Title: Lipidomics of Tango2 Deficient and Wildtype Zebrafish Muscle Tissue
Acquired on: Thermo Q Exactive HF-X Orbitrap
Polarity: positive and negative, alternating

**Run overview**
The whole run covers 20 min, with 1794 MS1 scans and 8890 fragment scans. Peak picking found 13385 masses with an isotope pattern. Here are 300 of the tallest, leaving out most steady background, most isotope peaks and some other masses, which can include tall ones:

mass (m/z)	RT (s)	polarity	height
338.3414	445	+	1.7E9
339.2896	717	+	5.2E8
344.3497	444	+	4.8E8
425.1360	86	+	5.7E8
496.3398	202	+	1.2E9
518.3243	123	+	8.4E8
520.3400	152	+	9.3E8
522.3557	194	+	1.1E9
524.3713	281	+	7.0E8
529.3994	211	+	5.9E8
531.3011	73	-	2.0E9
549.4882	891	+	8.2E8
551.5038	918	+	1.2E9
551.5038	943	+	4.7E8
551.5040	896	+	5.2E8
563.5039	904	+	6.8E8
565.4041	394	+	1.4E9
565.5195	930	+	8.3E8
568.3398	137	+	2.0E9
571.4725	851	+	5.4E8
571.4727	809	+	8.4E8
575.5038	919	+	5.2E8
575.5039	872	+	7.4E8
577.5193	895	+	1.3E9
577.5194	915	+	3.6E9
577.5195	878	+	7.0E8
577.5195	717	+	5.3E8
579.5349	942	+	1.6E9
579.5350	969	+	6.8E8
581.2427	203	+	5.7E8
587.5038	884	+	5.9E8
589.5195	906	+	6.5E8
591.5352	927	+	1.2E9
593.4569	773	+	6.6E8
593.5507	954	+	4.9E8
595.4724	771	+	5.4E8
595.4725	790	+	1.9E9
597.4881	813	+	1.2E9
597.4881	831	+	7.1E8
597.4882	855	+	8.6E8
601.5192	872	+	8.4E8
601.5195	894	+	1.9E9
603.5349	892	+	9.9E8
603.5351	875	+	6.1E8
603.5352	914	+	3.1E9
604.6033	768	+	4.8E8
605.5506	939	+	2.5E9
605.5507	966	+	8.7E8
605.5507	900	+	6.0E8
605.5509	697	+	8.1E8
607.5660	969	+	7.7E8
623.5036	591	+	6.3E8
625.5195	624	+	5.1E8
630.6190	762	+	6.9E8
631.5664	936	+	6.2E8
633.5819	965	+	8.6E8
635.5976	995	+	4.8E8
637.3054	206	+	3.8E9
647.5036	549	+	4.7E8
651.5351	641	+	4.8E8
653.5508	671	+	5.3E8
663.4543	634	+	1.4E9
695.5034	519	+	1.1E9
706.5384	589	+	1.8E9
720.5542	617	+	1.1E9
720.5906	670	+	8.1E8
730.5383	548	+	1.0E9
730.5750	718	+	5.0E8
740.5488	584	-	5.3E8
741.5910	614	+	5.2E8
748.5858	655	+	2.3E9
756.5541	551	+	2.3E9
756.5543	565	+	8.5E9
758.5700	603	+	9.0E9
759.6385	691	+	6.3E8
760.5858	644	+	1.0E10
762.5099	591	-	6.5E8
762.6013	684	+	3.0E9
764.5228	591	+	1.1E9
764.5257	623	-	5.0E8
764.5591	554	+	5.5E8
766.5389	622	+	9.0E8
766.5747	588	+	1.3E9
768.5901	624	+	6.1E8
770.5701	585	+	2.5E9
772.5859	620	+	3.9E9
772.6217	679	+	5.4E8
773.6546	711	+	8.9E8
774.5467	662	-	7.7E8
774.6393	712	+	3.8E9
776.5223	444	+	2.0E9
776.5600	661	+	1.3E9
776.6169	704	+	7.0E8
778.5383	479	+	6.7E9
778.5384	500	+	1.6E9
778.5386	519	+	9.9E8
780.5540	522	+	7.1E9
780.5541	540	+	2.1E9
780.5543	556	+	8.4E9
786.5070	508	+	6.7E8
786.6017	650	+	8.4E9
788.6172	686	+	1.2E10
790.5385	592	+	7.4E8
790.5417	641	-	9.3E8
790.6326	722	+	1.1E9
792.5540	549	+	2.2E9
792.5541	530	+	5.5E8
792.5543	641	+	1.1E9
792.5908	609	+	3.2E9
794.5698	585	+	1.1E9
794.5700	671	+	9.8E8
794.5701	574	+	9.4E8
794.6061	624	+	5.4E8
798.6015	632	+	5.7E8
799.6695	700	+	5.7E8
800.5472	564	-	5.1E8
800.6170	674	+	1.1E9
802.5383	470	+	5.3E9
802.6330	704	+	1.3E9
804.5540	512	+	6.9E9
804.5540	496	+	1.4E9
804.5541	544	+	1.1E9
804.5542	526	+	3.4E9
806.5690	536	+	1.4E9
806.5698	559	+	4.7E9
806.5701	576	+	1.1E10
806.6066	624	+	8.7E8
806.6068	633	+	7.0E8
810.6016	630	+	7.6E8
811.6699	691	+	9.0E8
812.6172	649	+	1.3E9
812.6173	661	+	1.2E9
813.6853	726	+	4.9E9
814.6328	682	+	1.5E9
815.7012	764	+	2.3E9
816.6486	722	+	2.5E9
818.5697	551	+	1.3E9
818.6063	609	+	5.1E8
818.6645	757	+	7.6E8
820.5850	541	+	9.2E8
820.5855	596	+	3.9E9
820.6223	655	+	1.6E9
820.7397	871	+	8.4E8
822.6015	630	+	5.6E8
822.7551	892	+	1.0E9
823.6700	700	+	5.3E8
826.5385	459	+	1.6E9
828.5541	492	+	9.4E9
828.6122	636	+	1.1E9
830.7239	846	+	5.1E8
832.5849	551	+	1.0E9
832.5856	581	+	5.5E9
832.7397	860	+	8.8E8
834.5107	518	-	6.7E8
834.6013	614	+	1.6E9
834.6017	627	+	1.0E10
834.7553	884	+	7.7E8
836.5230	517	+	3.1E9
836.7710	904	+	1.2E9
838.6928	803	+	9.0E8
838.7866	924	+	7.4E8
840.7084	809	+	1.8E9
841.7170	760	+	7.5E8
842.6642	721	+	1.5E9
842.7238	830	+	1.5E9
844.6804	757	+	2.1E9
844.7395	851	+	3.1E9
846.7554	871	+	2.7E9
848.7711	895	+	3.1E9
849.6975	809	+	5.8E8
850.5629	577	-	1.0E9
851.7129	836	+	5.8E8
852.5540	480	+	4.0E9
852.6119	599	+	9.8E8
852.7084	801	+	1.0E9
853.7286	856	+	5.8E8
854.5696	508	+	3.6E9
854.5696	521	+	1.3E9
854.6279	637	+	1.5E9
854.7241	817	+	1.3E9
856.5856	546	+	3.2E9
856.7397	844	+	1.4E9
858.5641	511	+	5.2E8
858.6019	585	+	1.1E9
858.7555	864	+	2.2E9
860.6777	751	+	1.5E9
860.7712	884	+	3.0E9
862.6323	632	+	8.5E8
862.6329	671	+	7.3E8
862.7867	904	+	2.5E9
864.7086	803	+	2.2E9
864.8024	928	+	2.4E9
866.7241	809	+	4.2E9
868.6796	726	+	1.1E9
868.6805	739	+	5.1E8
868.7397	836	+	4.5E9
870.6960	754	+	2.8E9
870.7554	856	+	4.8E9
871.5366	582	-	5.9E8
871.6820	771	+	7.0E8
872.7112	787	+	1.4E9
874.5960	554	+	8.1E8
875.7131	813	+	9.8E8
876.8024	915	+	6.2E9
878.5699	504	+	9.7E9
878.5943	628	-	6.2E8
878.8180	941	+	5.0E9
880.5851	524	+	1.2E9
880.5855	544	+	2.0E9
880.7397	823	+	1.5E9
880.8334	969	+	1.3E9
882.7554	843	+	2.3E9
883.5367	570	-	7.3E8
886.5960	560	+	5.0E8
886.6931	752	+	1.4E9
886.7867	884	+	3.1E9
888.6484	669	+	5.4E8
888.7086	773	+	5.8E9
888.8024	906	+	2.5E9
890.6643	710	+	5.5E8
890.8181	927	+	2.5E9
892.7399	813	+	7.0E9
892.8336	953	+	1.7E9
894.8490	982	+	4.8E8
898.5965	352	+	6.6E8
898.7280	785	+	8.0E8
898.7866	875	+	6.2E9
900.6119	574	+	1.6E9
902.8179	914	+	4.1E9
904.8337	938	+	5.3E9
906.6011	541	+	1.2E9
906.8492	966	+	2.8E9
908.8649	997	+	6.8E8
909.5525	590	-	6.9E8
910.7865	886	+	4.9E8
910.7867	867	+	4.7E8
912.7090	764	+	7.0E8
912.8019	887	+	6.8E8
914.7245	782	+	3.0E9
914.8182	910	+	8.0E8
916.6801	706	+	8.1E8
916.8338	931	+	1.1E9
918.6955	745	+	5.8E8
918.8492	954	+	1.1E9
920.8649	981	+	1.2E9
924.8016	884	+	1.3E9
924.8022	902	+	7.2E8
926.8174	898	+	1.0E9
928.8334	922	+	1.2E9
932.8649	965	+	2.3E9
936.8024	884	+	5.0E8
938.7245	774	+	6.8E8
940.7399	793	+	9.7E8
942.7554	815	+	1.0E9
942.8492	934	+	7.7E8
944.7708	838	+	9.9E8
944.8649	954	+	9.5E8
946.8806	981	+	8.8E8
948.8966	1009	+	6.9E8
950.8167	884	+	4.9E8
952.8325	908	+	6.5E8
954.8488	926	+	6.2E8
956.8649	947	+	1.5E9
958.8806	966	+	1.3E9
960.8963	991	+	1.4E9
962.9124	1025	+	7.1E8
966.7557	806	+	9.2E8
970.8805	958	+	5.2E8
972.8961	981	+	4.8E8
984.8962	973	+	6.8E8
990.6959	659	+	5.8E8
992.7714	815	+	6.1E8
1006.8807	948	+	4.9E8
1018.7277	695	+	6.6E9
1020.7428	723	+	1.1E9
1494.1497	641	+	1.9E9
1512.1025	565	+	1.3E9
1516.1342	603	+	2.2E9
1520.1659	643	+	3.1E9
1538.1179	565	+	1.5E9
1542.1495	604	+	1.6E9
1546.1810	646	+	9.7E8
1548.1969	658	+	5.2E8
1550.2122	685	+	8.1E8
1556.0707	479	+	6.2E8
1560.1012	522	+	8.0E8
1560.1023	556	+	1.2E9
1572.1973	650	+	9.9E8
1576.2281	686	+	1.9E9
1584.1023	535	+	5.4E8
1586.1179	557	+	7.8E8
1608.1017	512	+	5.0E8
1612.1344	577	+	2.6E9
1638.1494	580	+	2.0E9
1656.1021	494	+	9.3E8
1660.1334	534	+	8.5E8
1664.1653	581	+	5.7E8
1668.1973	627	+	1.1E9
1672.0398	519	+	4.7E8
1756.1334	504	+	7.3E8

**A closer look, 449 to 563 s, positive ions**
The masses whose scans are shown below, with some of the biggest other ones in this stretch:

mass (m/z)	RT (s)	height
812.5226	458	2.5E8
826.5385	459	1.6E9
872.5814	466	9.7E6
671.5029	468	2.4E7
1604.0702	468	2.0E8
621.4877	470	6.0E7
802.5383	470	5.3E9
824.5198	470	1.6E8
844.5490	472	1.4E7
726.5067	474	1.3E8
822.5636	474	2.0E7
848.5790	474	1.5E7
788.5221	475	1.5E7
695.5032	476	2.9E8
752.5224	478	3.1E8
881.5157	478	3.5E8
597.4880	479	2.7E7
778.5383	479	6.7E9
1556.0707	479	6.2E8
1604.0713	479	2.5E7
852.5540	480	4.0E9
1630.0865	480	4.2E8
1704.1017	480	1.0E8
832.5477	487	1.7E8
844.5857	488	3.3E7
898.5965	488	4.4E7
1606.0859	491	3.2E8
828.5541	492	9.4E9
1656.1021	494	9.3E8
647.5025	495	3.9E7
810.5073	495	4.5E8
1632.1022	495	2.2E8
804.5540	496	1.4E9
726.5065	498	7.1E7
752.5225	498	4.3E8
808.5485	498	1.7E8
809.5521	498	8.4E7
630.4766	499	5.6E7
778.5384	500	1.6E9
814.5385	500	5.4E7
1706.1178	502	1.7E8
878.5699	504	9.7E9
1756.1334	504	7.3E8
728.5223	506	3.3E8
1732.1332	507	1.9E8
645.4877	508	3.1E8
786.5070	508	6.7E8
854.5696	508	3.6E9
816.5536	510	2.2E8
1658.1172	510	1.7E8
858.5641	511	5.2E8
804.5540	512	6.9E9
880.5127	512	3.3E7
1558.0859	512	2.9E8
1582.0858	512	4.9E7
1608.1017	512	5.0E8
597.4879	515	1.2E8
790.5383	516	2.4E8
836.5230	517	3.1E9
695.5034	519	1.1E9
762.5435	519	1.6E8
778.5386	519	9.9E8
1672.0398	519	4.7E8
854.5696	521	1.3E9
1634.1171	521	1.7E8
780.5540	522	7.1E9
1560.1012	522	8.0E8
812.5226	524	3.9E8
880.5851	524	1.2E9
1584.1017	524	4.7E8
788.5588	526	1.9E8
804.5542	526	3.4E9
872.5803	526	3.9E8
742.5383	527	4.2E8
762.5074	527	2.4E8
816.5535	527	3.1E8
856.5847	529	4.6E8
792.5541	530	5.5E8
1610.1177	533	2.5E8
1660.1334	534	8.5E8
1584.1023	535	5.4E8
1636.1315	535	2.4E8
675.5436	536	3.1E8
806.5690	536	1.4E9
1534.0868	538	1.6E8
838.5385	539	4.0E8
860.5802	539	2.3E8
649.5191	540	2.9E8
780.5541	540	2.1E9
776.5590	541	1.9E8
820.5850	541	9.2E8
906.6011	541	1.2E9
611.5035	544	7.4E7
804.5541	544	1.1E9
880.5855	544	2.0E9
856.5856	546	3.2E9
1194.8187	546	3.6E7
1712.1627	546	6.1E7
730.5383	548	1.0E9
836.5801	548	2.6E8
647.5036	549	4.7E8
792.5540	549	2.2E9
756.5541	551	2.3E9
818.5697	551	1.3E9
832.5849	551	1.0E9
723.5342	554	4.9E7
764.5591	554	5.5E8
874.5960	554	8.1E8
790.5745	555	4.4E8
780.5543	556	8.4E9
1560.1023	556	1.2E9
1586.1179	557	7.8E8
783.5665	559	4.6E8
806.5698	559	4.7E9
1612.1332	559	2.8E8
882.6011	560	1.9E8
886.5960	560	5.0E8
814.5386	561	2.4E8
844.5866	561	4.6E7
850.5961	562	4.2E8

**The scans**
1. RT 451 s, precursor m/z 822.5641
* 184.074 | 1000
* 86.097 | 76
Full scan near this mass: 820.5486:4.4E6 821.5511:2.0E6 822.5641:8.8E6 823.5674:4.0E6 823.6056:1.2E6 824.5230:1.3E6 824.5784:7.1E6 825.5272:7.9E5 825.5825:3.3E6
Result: C46H81NO9P+; most likely C46H80NO9P as [M+H]+. No structure assigned. Likely class: Glycerophospholipids.
Peak assignments: 86.097 = C5H12N+; 184.074 = C5H15NO4P+

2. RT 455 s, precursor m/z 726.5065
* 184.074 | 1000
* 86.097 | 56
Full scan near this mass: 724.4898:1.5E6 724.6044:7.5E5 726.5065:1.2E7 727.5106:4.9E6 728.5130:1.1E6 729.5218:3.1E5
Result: C40H73NO8P+; most likely C40H72NO8P as [M+H]+. No structure assigned. Likely class: Glycerophospholipids.
Peak assignments: 86.097 = C5H12N+; 184.074 = C5H15NO4P+

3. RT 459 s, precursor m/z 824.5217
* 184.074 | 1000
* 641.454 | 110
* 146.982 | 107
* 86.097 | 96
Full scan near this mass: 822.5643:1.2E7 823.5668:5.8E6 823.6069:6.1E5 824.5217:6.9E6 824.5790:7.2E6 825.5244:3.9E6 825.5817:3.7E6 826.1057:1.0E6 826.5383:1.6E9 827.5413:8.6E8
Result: Ion formula C46H76NNaO8P+; adduct and structure open.
Peak assignments: 86.097 = C5H12N+; 146.982 = C2H5NaO4P+

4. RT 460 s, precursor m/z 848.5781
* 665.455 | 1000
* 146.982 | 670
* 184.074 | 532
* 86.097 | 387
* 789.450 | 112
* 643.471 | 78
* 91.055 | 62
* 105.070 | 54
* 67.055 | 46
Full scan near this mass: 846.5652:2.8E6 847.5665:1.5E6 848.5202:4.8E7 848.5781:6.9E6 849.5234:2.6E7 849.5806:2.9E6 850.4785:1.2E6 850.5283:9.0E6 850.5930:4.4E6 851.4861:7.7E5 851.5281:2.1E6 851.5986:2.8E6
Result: Likely the lipid PC 38:4;O (C46H84NO9P, [M+Na]+). This ion alone may not settle the call. The spectrum may be mixed.
Peak assignments: 67.055 = C5H7+; 86.097 = C5H12N+; 91.055 = C7H7+; 105.070 = C8H9+; 146.982 = C2H5NaO4P+

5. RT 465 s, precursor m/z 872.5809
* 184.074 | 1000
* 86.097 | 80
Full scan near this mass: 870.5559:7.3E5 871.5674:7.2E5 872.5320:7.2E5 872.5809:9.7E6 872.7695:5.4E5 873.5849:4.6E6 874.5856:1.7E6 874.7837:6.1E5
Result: Likely the lipid PC 42:9;O (C50H82NO9P, [M+H]+).
Peak assignments: 86.097 = C5H12N+; 184.074 = C5H15NO4P+

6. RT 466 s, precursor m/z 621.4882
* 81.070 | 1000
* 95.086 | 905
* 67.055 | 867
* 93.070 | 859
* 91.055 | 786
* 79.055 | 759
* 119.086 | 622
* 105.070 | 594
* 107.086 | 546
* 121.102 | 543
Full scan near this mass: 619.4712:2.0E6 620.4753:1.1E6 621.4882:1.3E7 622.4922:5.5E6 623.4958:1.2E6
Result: Ion formula probably C41H65O4+.
Peak assignments: 67.055 = C5H7+; 79.055 = C6H7+; 81.070 = C6H9+; 91.055 = C7H7+; 93.070 = C7H9+; 95.086 = C7H11+; 105.070 = C8H9+; 107.086 = C8H11+; 119.086 = C9H11+; 121.102 = C9H13+

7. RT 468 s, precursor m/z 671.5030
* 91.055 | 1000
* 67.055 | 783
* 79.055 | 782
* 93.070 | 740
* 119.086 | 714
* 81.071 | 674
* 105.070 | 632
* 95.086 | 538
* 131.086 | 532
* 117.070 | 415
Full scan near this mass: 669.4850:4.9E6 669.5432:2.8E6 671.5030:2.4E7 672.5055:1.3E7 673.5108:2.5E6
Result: Ion formula probably C45H67O4+.
Peak assignments: 67.055 = C5H7+; 79.055 = C6H7+; 81.071 = C6H9+; 91.055 = C7H7+; 93.070 = C7H9+; 95.086 = C7H11+; 105.070 = C8H9+; 117.070 = C9H9+; 119.086 = C9H11+; 131.086 = C10H11+

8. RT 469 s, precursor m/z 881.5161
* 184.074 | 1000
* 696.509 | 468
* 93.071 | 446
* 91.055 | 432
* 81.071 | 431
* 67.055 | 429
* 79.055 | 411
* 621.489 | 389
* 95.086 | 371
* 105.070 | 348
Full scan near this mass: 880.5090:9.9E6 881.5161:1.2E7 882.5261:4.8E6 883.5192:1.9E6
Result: Low-mass fragments fit 105.070 C8H9+, 95.086 C7H11+, 93.071 C7H9+, 91.055 C7H7+, 81.071 C6H9+, 79.055 C6H7+, 67.055 C5H7+. Possible markers: 91.055 (benzyl or tropylium). No confident formula. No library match.

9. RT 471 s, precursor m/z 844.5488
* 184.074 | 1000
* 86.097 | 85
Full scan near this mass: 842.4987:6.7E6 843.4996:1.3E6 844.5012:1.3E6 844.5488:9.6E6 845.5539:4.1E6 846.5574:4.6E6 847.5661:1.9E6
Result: Ion formula probably C46H80NNaO9P+.
Peak assignments: 86.097 = C5H12N+

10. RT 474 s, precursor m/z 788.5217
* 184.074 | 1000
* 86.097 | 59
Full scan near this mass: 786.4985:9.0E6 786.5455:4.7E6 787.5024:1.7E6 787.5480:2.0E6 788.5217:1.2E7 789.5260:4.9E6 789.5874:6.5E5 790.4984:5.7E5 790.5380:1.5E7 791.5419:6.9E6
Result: Ion formula probably C45H75NO8P+. Likely class: Glycerophospholipids.
Peak assignments: 86.097 = C5H12N+; 184.074 = C5H15NO4P+

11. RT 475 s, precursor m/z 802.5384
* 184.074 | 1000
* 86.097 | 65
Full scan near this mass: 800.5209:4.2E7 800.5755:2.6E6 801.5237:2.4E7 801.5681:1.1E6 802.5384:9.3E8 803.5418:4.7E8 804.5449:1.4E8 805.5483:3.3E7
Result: Lipid: PC 38:8 (C46H76NO8P, [M+H]+). Only the total of carbons and double bonds is known.
Peak assignments: 86.097 = C5H12N+; 184.074 = C5H15NO4P+

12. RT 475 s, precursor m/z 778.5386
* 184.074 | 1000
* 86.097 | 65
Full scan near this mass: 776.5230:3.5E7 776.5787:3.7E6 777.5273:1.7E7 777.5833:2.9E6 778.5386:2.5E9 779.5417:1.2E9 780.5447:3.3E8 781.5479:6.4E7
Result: Lipid: PC 36:6 (C44H76NO8P, [M+H]+).
Peak assignments: 86.097 = C5H12N+; 184.074 = C5H15NO4P+

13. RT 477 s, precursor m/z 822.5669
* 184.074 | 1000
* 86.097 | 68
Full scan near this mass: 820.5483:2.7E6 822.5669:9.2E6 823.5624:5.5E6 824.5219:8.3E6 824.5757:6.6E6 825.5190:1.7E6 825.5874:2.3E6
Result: C46H81NO9P+; most likely C46H80NO9P as [M+H]+. No structure assigned. Likely class: Glycerophospholipids.
Peak assignments: 86.097 = C5H12N+; 184.074 = C5H15NO4P+

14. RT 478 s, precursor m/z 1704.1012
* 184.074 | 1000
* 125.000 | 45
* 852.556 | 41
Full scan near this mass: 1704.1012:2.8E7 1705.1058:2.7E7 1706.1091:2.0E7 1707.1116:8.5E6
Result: Likely the lipid PC 42:11 (C50H78NO8P, [2M+H]+). This ion alone may not settle the call.
Peak assignments: 125.000 = C2H6O4P+; 184.074 = C5H15NO4P+

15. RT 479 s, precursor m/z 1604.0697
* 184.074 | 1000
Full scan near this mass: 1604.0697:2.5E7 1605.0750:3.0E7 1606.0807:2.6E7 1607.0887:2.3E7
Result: Likely the lipid PC 38:8 (C46H76NO8P, [2M+H]+). This ion alone may not settle the call.
Peak assignments: 184.074 = C5H15NO4P+

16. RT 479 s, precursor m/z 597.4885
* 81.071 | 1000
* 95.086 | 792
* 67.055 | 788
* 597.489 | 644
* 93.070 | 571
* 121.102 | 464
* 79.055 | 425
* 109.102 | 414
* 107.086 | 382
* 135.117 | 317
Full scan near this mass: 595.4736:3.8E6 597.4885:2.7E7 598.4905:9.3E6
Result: Ion formula probably C39H65O4+.
Peak assignments: 67.055 = C5H7+; 79.055 = C6H7+; 81.071 = C6H9+; 93.070 = C7H9+; 95.086 = C7H11+; 107.086 = C8H11+; 109.102 = C8H13+; 121.102 = C9H13+; 135.117 = C10H15+; 597.489 = precursor

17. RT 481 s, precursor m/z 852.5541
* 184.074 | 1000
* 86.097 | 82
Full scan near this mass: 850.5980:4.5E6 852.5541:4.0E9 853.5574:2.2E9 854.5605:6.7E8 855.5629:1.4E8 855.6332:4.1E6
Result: Elutes with scan 14, and together they fit one molecule, C50H78NO8P, as [2M+H]+ there and [M+H]+ here. Likely the lipid PC 42:11 (C50H78NO8P, [M+H]+). This ion alone may not settle the call.
Peak assignments: 86.097 = C5H12N+; 184.074 = C5H15NO4P+

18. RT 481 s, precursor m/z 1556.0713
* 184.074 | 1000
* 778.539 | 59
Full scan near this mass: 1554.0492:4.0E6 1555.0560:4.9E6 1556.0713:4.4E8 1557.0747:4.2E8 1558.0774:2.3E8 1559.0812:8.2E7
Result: Appears at about the same time as scan 12, and together they fit one molecule, C44H76NO8P, as [M+H]+ there and [2M+H]+ here. Likely the lipid PC 36:6 (C44H76NO8P, [2M+H]+). This ion alone may not settle the call.
Peak assignments: 184.074 = C5H15NO4P+

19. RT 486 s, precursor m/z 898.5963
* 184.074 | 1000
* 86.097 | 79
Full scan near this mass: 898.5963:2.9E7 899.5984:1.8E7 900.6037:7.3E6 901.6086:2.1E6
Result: Likely the lipid PC 44:10;O (C52H84NO9P, [M+H]+).
Peak assignments: 86.097 = C5H12N+; 184.074 = C5H15NO4P+

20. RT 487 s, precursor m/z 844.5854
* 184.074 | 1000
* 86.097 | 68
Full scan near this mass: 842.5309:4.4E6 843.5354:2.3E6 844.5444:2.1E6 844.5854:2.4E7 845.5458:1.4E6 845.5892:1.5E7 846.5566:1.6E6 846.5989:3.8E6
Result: Ion formula probably C49H83NO8P+. Likely class: Glycerophospholipids.
Peak assignments: 86.097 = C5H12N+; 184.074 = C5H15NO4P+

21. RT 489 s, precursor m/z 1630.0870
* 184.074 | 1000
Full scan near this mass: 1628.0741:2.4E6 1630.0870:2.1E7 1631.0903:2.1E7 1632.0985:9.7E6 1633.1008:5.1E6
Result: Likely the lipid PC 38:7 (C46H78NO8P, [2M+Na]+). This ion alone may not settle the call.

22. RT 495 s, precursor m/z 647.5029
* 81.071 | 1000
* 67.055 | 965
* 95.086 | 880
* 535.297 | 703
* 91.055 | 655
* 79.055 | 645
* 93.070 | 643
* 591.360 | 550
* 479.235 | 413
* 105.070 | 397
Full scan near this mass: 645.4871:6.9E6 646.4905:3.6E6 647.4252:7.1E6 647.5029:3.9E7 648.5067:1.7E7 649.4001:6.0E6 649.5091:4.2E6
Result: C43H67O4+; most likely C43H68O5 as [M+H-H2O]+. No structure assigned.
Peak assignments: 67.055 = C5H7+; 79.055 = C6H7+; 81.071 = C6H9+; 91.055 = C7H7+; 93.070 = C7H9+; 95.086 = C7H11+; 105.070 = C8H9+

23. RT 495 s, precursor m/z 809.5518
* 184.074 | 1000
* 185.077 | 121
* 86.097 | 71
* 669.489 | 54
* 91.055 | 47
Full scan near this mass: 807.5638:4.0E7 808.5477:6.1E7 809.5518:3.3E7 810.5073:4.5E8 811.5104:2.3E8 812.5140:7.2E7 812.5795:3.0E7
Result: Ion formula probably C45H79NO9P+.

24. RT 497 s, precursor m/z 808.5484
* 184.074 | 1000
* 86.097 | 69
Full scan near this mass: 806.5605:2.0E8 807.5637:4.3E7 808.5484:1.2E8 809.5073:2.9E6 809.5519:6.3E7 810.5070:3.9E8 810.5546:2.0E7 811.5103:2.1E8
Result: Ion formula probably C45H79NO9P+.
Peak assignments: 86.097 = C5H12N+; 184.074 = C5H15NO4P+

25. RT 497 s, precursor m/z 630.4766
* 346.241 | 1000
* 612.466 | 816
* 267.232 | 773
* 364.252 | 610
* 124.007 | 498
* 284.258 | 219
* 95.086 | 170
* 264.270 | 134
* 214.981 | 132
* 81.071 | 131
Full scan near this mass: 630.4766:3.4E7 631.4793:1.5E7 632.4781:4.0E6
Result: Tentatively CCCCCCC=CCCCCCCCCC(O)C(=O)NC(CS(=O)(=O)O)C(O)C=CCCCCCCCCCCCC or a related isomer (C35H67NO6S, [M+H]+).
Peak assignments: 81.071 = C6H9+; 95.086 = C7H11+; 124.007 = C2H6NO3S+; 264.270 = C18H34N+; 267.232 = C17H31O2+; 346.241 = C18H36NO3S+; 364.252 = C18H38NO4S+; 612.466 = C35H66NO5S+ (H2O lost)

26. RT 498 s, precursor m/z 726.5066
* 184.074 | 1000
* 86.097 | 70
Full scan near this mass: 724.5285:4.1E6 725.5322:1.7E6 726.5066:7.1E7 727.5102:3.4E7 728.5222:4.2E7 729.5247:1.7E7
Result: C40H73NO8P+; most likely C40H72NO8P as [M+H]+. No structure assigned. Likely class: Glycerophospholipids.
Peak assignments: 86.097 = C5H12N+; 184.074 = C5H15NO4P+

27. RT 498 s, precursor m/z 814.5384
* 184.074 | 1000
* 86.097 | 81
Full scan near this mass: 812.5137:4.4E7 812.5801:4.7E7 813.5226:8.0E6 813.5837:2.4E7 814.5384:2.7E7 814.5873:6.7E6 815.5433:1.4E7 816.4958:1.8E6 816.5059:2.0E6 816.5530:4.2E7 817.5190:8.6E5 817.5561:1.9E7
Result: The ion is best explained as C47H77NO8P+.
Peak assignments: 86.097 = C5H12N+; 184.074 = C5H15NO4P+

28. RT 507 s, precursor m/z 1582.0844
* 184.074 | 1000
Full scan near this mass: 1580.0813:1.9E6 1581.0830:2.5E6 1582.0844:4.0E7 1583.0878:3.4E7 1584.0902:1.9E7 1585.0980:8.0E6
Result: Likely the lipid PC 36:5 (C44H78NO8P, [2M+Na]+). This ion alone may not settle the call.

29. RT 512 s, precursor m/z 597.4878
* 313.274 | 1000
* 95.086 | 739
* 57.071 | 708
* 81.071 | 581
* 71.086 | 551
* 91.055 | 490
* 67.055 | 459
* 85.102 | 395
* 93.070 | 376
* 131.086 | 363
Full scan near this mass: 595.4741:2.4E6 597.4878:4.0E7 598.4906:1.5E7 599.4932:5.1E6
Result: Ion formula C39H65O4+; adduct and structure open.
Peak assignments: 57.071 = C4H9+; 67.055 = C5H7+; 71.086 = C5H11+; 81.071 = C6H9+; 85.102 = C6H13+; 91.055 = C7H7+; 93.070 = C7H9+; 95.086 = C7H11+; 131.086 = C10H11+

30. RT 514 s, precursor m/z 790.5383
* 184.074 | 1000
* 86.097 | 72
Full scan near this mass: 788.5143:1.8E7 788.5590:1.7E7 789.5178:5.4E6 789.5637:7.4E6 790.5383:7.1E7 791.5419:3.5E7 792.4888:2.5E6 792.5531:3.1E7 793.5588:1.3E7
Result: Ion formula probably C45H77NO8P+.
Peak assignments: 86.097 = C5H12N+; 184.074 = C5H15NO4P+

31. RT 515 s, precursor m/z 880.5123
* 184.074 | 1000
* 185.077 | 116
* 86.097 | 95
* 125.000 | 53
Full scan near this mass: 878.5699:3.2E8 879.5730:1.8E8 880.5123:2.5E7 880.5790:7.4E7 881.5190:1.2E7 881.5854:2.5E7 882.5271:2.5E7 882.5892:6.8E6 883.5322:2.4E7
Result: Ion formula probably C48H76NNaO10P+. This ion alone may not settle the call. The spectrum may be mixed.
Peak assignments: 86.097 = C5H12N+

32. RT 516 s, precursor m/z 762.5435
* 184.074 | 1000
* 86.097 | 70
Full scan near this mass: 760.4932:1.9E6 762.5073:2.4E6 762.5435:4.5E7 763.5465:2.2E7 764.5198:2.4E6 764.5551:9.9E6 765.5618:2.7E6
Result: Lipid: PC O-36:7 (C44H76NO7P, [M+H]+).
Peak assignments: 86.097 = C5H12N+; 184.074 = C5H15NO4P+

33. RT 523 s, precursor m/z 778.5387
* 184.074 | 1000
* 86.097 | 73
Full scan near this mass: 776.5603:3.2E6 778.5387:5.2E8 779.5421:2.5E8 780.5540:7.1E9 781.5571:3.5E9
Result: Fragments are those of a phosphatidylcholine. Mass fits PC 36:6, C44H76NO8P, as [M+H]+.
Peak assignments: 86.097 = C5H12N+; 184.074 = C5H15NO4P+

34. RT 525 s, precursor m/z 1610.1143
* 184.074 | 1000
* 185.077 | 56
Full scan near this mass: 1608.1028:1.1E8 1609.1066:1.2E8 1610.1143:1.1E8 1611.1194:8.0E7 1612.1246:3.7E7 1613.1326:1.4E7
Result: Ion formula probably C90H160N2NaO16P2+.

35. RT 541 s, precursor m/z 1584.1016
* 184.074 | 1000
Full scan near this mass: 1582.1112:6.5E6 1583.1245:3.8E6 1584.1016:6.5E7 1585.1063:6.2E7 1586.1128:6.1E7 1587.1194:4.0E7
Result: Ion formula probably C90H157N2O16P2+.
Peak assignments: 184.074 = C5H15NO4P+

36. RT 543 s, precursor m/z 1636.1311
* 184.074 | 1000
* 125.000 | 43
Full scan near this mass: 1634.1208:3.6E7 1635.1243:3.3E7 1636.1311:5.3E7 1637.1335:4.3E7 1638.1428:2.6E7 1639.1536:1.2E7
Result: Ion formula probably C94H161N2O16P2+.
Peak assignments: 125.000 = C2H6O4P+; 184.074 = C5H15NO4P+

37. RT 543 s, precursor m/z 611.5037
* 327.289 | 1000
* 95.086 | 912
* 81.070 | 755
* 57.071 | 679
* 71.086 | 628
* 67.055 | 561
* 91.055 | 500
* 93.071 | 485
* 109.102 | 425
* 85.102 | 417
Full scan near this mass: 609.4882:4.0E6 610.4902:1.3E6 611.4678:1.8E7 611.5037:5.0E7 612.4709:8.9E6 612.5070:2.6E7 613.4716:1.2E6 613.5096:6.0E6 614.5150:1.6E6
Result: Ion formula probably C40H67O4+.
Peak assignments: 57.071 = C4H9+; 67.055 = C5H7+; 71.086 = C5H11+; 81.070 = C6H9+; 85.102 = C6H13+; 91.055 = C7H7+; 93.071 = C7H9+; 95.086 = C7H11+; 109.102 = C8H13+

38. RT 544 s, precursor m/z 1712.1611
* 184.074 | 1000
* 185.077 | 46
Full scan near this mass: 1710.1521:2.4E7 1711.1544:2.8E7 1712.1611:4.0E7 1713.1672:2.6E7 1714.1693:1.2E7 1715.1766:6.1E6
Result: Likely the lipid PC 42:9 (C50H82NO8P, [2M+H]+). This ion alone may not settle the call.
Peak assignments: 184.074 = C5H15NO4P+

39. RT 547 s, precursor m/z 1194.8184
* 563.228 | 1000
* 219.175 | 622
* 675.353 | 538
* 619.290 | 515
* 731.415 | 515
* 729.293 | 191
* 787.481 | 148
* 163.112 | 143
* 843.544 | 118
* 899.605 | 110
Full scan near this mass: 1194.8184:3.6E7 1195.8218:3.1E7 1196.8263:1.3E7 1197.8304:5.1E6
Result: Ion formula probably C73H112NO12+.

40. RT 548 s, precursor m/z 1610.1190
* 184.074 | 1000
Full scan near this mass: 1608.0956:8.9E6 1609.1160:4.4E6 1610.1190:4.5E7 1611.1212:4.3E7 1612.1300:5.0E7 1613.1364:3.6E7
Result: Ion formula probably C90H160N2NaO16P2+.

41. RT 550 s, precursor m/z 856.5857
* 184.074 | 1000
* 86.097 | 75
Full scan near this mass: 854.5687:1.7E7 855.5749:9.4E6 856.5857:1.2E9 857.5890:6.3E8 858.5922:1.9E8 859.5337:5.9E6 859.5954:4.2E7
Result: Appears at about the same time as scan 38, and the two masses fit one molecule, C50H82NO8P, as [2M+H]+ there and [M+H]+ here. Fragments are those of a phosphatidylcholine. Mass fits PC 42:9, C50H82NO8P, as [M+H]+.
Peak assignments: 86.097 = C5H12N+; 184.074 = C5H15NO4P+

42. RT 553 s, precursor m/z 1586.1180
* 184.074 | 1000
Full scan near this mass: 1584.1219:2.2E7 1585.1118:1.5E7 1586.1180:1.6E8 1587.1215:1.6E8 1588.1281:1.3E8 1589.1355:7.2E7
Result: Tentatively the lipid PC 36:4 (C44H80NO8P, [2M+Na]+). This ion alone may not settle the call.

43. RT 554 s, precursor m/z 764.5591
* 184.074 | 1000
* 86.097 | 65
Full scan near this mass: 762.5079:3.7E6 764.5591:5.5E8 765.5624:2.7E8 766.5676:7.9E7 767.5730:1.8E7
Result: [M+H]+ of PC O-36:6, C44H78NO7P (rule-based lipid annotation).
Peak assignments: 86.097 = C5H12N+; 184.074 = C5H15NO4P+

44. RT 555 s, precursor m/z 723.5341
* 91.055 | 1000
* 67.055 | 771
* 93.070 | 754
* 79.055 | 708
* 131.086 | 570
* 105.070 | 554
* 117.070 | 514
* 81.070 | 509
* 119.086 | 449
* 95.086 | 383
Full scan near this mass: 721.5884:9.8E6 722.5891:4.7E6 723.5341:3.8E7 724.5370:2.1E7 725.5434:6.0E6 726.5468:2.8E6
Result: Ion formula probably C42H76O7P+. This ion alone may not settle the call.
Peak assignments: 67.055 = C5H7+; 79.055 = C6H7+; 81.070 = C6H9+; 91.055 = C7H7+; 93.070 = C7H9+; 95.086 = C7H11+; 105.070 = C8H9+; 117.070 = C9H9+; 119.086 = C9H11+; 131.086 = C10H11+

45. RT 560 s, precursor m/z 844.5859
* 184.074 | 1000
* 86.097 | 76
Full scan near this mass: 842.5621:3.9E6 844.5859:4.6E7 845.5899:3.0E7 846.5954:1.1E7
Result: C49H83NO8P+; most likely C49H82NO8P as [M+H]+. No structure assigned. Likely class: Glycerophospholipids.
Peak assignments: 86.097 = C5H12N+; 184.074 = C5H15NO4P+

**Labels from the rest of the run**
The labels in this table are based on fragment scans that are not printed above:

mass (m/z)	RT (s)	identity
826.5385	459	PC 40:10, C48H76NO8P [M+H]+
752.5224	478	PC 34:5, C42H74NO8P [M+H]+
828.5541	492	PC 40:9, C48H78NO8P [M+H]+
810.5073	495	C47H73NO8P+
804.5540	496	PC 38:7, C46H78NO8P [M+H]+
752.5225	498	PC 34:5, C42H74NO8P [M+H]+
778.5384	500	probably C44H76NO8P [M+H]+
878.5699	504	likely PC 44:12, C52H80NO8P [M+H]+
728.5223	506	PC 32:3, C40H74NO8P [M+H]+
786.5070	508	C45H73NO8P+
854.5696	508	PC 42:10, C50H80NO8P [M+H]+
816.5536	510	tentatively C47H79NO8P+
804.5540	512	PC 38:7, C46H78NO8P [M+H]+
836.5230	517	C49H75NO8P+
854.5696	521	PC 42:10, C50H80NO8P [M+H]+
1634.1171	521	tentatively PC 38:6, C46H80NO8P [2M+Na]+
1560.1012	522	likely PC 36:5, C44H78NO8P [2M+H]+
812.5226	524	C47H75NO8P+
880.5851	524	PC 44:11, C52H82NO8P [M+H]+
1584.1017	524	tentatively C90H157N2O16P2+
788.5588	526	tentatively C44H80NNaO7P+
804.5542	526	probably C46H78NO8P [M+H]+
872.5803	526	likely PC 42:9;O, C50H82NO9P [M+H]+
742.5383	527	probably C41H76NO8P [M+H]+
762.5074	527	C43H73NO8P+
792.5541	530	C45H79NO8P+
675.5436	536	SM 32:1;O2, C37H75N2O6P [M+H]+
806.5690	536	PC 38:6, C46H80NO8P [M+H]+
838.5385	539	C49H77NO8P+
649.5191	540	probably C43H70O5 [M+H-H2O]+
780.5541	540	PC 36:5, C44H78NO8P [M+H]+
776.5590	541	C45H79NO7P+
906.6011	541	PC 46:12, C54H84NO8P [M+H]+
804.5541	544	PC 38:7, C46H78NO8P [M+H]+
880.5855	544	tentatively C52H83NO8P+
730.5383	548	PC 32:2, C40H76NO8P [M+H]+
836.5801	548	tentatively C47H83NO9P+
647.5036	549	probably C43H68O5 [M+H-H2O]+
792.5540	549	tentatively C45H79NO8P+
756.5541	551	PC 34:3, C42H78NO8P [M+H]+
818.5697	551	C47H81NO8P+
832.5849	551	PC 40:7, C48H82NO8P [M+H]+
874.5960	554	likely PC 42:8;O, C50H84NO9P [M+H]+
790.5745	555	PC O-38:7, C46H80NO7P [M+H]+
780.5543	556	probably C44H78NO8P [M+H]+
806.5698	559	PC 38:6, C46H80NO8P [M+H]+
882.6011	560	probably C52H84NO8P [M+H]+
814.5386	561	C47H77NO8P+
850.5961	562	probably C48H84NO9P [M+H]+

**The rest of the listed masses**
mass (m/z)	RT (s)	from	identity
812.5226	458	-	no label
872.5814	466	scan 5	likely PC 42:9;O, C50H82NO9P [M+H]+
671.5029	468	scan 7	tentatively C45H67O4+
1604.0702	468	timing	probably [2M+H]+ of the molecule that gives 802.5383 (PC 38:8)
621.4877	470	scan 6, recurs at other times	tentatively C41H65O4+ (perhaps background, or a peak's tail)
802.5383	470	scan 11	PC 38:8, C46H76NO8P [M+H]+
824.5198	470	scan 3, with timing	probably [M+Na]+ of the molecule that gives 802.5383 (PC 38:8)
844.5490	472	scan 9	tentatively C46H80NNaO9P+
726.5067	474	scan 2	probably C40H72NO8P [M+H]+
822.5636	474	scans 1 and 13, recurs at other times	probably C46H80NO9P [M+H]+ (perhaps background, or a peak's tail)
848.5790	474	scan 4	likely PC 38:4;O, C46H84NO9P [M+Na]+ (the spectrum may be mixed)
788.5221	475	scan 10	tentatively C45H75NO8P+
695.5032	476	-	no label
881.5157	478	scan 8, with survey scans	probably an isotope peak of 880.5123
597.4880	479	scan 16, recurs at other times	tentatively C39H65O4+ (perhaps background, or a peak's tail)
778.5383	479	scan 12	PC 36:6, C44H76NO8P [M+H]+
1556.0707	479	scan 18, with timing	probably [2M+H]+ of the molecule that gives 778.5383 (PC 36:6)
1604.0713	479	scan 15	likely PC 38:8, C46H76NO8P [2M+H]+
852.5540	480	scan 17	likely PC 42:11, C50H78NO8P [M+H]+
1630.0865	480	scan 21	likely PC 38:7, C46H78NO8P [2M+Na]+
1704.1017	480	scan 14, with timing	probably [2M+H]+ of the molecule that gives 852.5540 (likely PC 42:11)
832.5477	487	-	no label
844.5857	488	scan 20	tentatively C49H83NO8P+
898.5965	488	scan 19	likely PC 44:10;O, C52H84NO9P [M+H]+
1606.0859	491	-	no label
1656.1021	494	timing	probably [2M+H]+ of the molecule that gives 828.5541 (PC 40:9)
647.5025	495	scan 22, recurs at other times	probably C43H68O5 [M+H-H2O]+ (perhaps background, or a peak's tail)
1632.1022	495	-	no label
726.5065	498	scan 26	probably C40H72NO8P [M+H]+
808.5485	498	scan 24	tentatively C45H79NO9P+
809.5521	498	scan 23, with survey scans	probably an isotope peak of 808.5485
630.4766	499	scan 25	tentatively CCCCCCC=CCCCCCCCCC(O)C(=O)NC(CS(=O)(=O)O)C(O)C=CCCCCCCCCCCCC or an isomer, C35H67NO6S [M+H]+
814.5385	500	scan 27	C47H77NO8P+
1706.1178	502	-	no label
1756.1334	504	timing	probably [2M+H]+ of the molecule that gives 878.5699 (likely PC 44:12)
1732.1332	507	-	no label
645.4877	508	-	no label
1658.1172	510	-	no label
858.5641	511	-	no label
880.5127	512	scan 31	tentatively C48H76NNaO10P+ (the spectrum may be mixed)
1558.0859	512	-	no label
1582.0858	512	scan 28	likely PC 36:5, C44H78NO8P [2M+Na]+
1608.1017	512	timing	probably [2M+H]+ of the molecule that gives 804.5540 (PC 38:7)
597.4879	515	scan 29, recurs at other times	C39H65O4+ (perhaps background, or a peak's tail)
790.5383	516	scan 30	tentatively C45H77NO8P+
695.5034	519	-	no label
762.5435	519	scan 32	PC O-36:7, C44H76NO7P [M+H]+
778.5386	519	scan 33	PC 36:6, C44H76NO8P [M+H]+
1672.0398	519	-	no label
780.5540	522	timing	probably [M+H]+ of the molecule that gives 1560.1012 (likely PC 36:5)
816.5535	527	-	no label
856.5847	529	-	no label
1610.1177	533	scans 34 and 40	tentatively C90H160N2NaO16P2+
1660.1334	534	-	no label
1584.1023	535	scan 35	tentatively C90H157N2O16P2+
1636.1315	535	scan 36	tentatively C94H161N2O16P2+
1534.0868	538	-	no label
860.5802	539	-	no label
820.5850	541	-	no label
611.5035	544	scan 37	tentatively C40H67O4+
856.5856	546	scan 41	PC 42:9, C50H82NO8P [M+H]+
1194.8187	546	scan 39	tentatively C73H112NO12+
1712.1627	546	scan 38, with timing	probably [2M+H]+ of the molecule that gives 856.5856 (PC 42:9)
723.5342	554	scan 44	tentatively C42H76O7P+
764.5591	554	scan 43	PC O-36:6, C44H78NO7P [M+H]+
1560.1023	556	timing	probably [2M+H]+ of the molecule that gives 780.5543 (C44H78NO8P)
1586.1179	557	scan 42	tentatively PC 36:4, C44H80NO8P [2M+Na]+
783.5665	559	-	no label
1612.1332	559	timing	probably [2M+H]+ of the molecule that gives 806.5698 (PC 38:6)
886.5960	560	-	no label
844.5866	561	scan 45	probably C49H82NO8P [M+H]+

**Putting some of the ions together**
- At 470 s, 3 masses probably come from one molecule, PC 38:8 (C46H76NO8P): 802.5383 [M+H]+, 824.5198 [M+Na]+ and 1604.0702 [2M+H]+.
- At 479 s, 2 masses probably come from one molecule, PC 36:6 (C44H76NO8P): 778.5383 [M+H]+ and 1556.0707 [2M+H]+.
- At 480 s, 2 masses probably come from one molecule, likely PC 42:11 (C50H78NO8P): 852.5540 [M+H]+ and 1704.1017 [2M+H]+.
- At 492 s, 2 masses probably come from one molecule, PC 40:9 (C48H78NO8P): 828.5541 [M+H]+ and 1656.1021 [2M+H]+.
- At 504 s, 2 masses probably come from one molecule, likely PC 44:12 (C52H80NO8P): 878.5699 [M+H]+ and 1756.1334 [2M+H]+.
- At 512 s, 2 masses probably come from one molecule, PC 38:7 (C46H78NO8P): 804.5540 [M+H]+ and 1608.1017 [2M+H]+.
- At 522 s, 2 masses probably come from one molecule, likely PC 36:5 (C44H78NO8P): 1560.1012 [2M+H]+ and 780.5540 [M+H]+.
- At 546 s, 2 masses probably come from one molecule, PC 42:9 (C50H82NO8P): 856.5856 [M+H]+ and 1712.1627 [2M+H]+.
- At 556 s, 2 masses probably come from one molecule, C44H78NO8P: 780.5543 [M+H]+ and 1560.1023 [2M+H]+.
- At 559 s, 2 masses probably come from one molecule, PC 38:6 (C46H80NO8P): 806.5698 [M+H]+ and 1612.1332 [2M+H]+.